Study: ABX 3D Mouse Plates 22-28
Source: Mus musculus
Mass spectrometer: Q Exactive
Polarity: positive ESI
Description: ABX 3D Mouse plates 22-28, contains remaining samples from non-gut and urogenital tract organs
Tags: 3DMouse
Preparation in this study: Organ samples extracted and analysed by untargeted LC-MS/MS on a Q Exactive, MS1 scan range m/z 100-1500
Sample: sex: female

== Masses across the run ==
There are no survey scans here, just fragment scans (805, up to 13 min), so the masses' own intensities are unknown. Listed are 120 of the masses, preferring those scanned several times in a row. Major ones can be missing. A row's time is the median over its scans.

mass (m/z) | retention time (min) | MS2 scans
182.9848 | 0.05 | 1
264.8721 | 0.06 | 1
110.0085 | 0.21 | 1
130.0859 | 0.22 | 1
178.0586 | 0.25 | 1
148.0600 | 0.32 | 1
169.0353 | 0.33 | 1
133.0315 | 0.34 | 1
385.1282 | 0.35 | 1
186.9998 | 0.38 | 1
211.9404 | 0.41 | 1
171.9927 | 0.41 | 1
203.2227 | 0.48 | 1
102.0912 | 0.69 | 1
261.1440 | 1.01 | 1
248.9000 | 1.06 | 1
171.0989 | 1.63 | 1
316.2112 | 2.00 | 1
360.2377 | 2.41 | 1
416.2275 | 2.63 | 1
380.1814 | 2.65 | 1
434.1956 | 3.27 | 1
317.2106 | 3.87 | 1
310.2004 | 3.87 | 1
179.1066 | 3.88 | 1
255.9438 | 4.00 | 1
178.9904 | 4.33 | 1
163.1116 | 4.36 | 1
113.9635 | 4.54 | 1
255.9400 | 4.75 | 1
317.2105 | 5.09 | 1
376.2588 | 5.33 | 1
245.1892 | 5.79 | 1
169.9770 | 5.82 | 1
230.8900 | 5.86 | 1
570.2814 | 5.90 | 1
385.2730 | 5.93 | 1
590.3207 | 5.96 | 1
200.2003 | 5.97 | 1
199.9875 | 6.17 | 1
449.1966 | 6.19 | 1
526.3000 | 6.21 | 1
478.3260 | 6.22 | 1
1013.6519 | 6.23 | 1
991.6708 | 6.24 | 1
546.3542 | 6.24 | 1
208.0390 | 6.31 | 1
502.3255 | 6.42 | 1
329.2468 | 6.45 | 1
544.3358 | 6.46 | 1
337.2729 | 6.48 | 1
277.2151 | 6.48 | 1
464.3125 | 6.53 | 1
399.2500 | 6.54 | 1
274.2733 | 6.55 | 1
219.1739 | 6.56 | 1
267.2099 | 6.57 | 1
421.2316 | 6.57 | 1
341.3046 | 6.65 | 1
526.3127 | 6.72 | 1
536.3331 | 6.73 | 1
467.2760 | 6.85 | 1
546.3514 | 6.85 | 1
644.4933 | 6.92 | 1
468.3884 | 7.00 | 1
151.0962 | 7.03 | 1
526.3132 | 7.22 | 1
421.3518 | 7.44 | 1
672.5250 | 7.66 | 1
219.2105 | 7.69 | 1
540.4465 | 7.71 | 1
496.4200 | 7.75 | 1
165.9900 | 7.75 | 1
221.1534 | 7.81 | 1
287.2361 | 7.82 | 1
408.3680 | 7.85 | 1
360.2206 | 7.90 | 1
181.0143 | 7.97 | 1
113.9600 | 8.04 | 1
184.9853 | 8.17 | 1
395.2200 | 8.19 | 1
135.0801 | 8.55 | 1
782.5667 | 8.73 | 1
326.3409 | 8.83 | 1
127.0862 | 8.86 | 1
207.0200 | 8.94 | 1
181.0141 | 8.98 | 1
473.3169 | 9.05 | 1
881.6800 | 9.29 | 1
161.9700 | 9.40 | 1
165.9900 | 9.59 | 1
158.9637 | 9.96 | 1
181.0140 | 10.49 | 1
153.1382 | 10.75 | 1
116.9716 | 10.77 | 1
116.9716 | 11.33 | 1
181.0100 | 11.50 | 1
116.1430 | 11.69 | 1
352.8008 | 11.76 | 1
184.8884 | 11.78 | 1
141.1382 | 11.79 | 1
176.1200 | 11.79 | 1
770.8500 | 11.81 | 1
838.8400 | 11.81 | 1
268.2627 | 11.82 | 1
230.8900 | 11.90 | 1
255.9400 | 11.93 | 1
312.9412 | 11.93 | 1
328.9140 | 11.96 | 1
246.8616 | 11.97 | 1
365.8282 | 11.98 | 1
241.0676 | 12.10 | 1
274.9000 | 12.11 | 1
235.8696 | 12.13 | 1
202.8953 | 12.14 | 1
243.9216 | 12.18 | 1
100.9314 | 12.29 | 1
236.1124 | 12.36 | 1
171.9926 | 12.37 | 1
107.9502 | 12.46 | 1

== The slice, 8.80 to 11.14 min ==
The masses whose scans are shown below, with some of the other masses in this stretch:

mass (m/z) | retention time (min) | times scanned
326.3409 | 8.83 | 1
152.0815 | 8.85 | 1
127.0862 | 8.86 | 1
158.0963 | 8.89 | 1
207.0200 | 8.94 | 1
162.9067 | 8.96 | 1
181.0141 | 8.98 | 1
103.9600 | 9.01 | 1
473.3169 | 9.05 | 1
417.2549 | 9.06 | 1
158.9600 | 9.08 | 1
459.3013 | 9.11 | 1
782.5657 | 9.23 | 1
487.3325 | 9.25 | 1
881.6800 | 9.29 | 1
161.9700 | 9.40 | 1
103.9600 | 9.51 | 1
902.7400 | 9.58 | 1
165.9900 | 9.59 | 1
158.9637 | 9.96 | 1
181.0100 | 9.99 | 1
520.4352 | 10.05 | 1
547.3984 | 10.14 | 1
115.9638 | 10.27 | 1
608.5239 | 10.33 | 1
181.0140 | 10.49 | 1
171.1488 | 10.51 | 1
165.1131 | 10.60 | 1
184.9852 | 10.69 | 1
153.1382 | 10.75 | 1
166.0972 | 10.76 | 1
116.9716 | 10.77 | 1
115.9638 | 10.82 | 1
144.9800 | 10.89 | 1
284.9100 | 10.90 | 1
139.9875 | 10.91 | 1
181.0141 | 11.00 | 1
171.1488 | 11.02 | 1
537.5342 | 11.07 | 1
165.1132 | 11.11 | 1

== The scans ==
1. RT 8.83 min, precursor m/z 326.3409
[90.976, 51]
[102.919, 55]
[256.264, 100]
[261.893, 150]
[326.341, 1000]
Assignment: Ion formula probably C21H44NO+. A better scan would help confirm this.

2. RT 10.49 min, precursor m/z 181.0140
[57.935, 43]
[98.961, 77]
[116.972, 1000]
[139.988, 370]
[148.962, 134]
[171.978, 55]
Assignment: Likely inorganic or metal-containing ion.

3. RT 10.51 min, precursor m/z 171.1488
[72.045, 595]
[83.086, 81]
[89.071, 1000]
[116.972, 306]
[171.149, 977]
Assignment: Tentatively 3-Cyclohexyl-1,1-dimethylurea, CN(C)C(=O)NC1CCCCC1 (C9H18N2O, [M+H]+).
Candidates for C9H18N2O [M+H]+, with the chance of each:
  3-Cyclohexyl-1,1-dimethylurea, CN(C)C(=O)NC1CCCCC1 (0.57)
  other (0.43)
Peaks:
  171.149 = C9H19N2O+ precursor
  89.071 = C3H9N2O+ (loss of C6H10)
  83.086 = C6H11+ (loss of C3H8N2O)
  72.045 = C3H6NO+ (loss of C6H13N)

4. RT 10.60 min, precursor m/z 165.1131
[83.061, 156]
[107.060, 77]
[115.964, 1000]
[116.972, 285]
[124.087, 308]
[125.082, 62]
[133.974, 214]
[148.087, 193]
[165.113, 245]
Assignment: Ion formula probably C8H13N4+. A better scan would help confirm this. Much of the strong signal is not assigned to this ion.

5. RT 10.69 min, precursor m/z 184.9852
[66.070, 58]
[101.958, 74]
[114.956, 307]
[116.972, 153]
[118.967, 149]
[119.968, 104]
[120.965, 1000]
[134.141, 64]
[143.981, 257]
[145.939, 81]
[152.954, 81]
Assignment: Likely inorganic or metal-containing ion.

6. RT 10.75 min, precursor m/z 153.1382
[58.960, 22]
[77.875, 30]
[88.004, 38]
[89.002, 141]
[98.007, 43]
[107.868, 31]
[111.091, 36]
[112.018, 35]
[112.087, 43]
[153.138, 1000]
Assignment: Ion formula probably C9H17N2+. A better scan would help confirm this.

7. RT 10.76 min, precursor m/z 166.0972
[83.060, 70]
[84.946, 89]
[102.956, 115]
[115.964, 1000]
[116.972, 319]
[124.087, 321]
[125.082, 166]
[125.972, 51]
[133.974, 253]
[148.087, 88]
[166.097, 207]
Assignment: Ion formula C8H12N3O+; adduct and structure open. A better scan would help confirm this. Much of the strong signal is not assigned to this ion.

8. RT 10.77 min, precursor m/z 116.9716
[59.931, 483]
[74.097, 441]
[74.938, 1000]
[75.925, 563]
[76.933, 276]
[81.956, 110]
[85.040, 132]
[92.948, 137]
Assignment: Likely inorganic or metal-containing ion.

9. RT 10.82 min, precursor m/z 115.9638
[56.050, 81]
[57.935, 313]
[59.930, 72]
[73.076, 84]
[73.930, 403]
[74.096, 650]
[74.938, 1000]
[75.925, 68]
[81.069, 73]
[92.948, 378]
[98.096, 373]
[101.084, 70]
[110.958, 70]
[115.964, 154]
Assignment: Likely inorganic or metal-containing ion.

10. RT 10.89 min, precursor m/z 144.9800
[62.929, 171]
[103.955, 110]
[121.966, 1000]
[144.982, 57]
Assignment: Likely inorganic or metal-containing ion. A better scan would help confirm this.

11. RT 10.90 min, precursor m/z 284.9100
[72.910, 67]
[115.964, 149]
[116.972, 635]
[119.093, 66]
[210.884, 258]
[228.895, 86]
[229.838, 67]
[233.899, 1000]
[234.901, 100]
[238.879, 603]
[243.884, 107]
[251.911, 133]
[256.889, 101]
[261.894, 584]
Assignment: Likely inorganic or metal-containing ion.

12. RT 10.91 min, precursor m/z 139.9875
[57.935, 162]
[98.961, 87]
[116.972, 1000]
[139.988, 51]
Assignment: Likely inorganic or metal-containing ion.

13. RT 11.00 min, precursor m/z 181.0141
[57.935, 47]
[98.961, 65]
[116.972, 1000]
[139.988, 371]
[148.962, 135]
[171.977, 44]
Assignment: Likely inorganic or metal-containing ion.

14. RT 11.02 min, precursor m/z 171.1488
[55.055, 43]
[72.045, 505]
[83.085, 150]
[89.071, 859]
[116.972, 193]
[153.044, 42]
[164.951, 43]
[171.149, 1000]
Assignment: Ion C9H19N2O+, likely [M+H]+ of C9H18N2O; structure open.
Candidates for C9H18N2O [M+H]+, with the chance of each:
  3-Cyclohexyl-1,1-dimethylurea, CN(C)C(=O)NC1CCCCC1 (0.19)
  other (0.81)
Peaks:
  171.149 = C9H19N2O+ precursor
  89.071 = C3H9N2O+ (loss of C6H10)
  83.085 = C6H11+ (loss of C3H8N2O)
  72.045 = C3H6NO+ (loss of C6H13N)
  55.055 = C4H7+

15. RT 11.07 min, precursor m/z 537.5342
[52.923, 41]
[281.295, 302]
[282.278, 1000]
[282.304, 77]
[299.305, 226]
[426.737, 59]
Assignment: [M+H]+ of C34H68N2O2; probably N-[2-(hexadecanoylamino)ethyl]hexadecanamide, CCCCCCCCCCCCCCCC(=O)NCCNC(=O)CCCCCCCCCCCCCCC or a near isomer. Class: Fatty Acyls.
Peaks:
  299.305 = C18H39N2O+
  282.278 = C18H36NO+
  281.295 = C18H37N2+

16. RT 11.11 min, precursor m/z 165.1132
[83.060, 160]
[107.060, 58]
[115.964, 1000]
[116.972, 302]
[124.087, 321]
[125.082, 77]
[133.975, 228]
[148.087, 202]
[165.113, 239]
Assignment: Ion formula probably C8H13N4+. A better scan would help confirm this. Much of the strong signal is not assigned to this ion.

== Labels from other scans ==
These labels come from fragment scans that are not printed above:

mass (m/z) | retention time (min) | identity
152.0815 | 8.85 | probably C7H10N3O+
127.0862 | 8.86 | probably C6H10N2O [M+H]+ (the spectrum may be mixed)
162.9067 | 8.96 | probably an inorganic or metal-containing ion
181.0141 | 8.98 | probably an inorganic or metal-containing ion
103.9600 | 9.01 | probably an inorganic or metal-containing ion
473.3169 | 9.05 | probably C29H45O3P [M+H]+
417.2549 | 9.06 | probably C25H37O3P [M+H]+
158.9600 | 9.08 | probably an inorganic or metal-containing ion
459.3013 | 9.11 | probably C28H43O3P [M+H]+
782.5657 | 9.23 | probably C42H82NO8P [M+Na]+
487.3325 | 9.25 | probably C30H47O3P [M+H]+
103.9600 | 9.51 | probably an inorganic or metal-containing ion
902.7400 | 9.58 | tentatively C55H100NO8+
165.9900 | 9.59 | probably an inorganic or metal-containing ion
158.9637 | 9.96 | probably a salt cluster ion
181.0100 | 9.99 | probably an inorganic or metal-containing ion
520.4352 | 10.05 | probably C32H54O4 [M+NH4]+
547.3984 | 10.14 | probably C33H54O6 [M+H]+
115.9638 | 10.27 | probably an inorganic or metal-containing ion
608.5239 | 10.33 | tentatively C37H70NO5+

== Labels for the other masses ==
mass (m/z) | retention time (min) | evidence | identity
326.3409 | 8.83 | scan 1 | tentatively C21H44NO+
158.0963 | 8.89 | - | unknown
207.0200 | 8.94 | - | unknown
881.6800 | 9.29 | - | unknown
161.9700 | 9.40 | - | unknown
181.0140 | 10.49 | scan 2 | probably an inorganic or metal-containing ion
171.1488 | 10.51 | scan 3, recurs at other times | tentatively 3-Cyclohexyl-1,1-dimethylurea, C9H18N2O [M+H]+ (perhaps background, or a peak's tail)
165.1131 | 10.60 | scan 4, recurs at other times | tentatively C8H13N4+ (the spectrum may be mixed) (perhaps background, or a peak's tail)
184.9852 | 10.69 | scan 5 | probably an inorganic or metal-containing ion
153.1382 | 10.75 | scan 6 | tentatively C9H17N2+
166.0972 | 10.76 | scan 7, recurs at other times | probably C8H12N3O+ (the spectrum may be mixed) (perhaps background, or a peak's tail)
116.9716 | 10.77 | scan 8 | probably an inorganic or metal-containing ion
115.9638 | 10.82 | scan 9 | probably an inorganic or metal-containing ion
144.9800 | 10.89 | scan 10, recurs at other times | probably an inorganic or metal-containing ion (perhaps background, or a peak's tail)
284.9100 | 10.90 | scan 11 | probably an inorganic or metal-containing ion
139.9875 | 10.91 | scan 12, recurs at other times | probably an inorganic or metal-containing ion (perhaps background, or a peak's tail)
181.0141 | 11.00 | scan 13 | probably an inorganic or metal-containing ion
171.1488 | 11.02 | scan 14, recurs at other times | probably C9H18N2O [M+H]+ (perhaps background, or a peak's tail)
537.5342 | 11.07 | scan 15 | likely N-[2-(hexadecanoylamino)ethyl]hexadecanamide or an isomer, C34H68N2O2 [M+H]+, usually a lab contaminant
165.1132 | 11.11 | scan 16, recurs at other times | tentatively C8H13N4+ (the spectrum may be mixed) (perhaps background, or a peak's tail)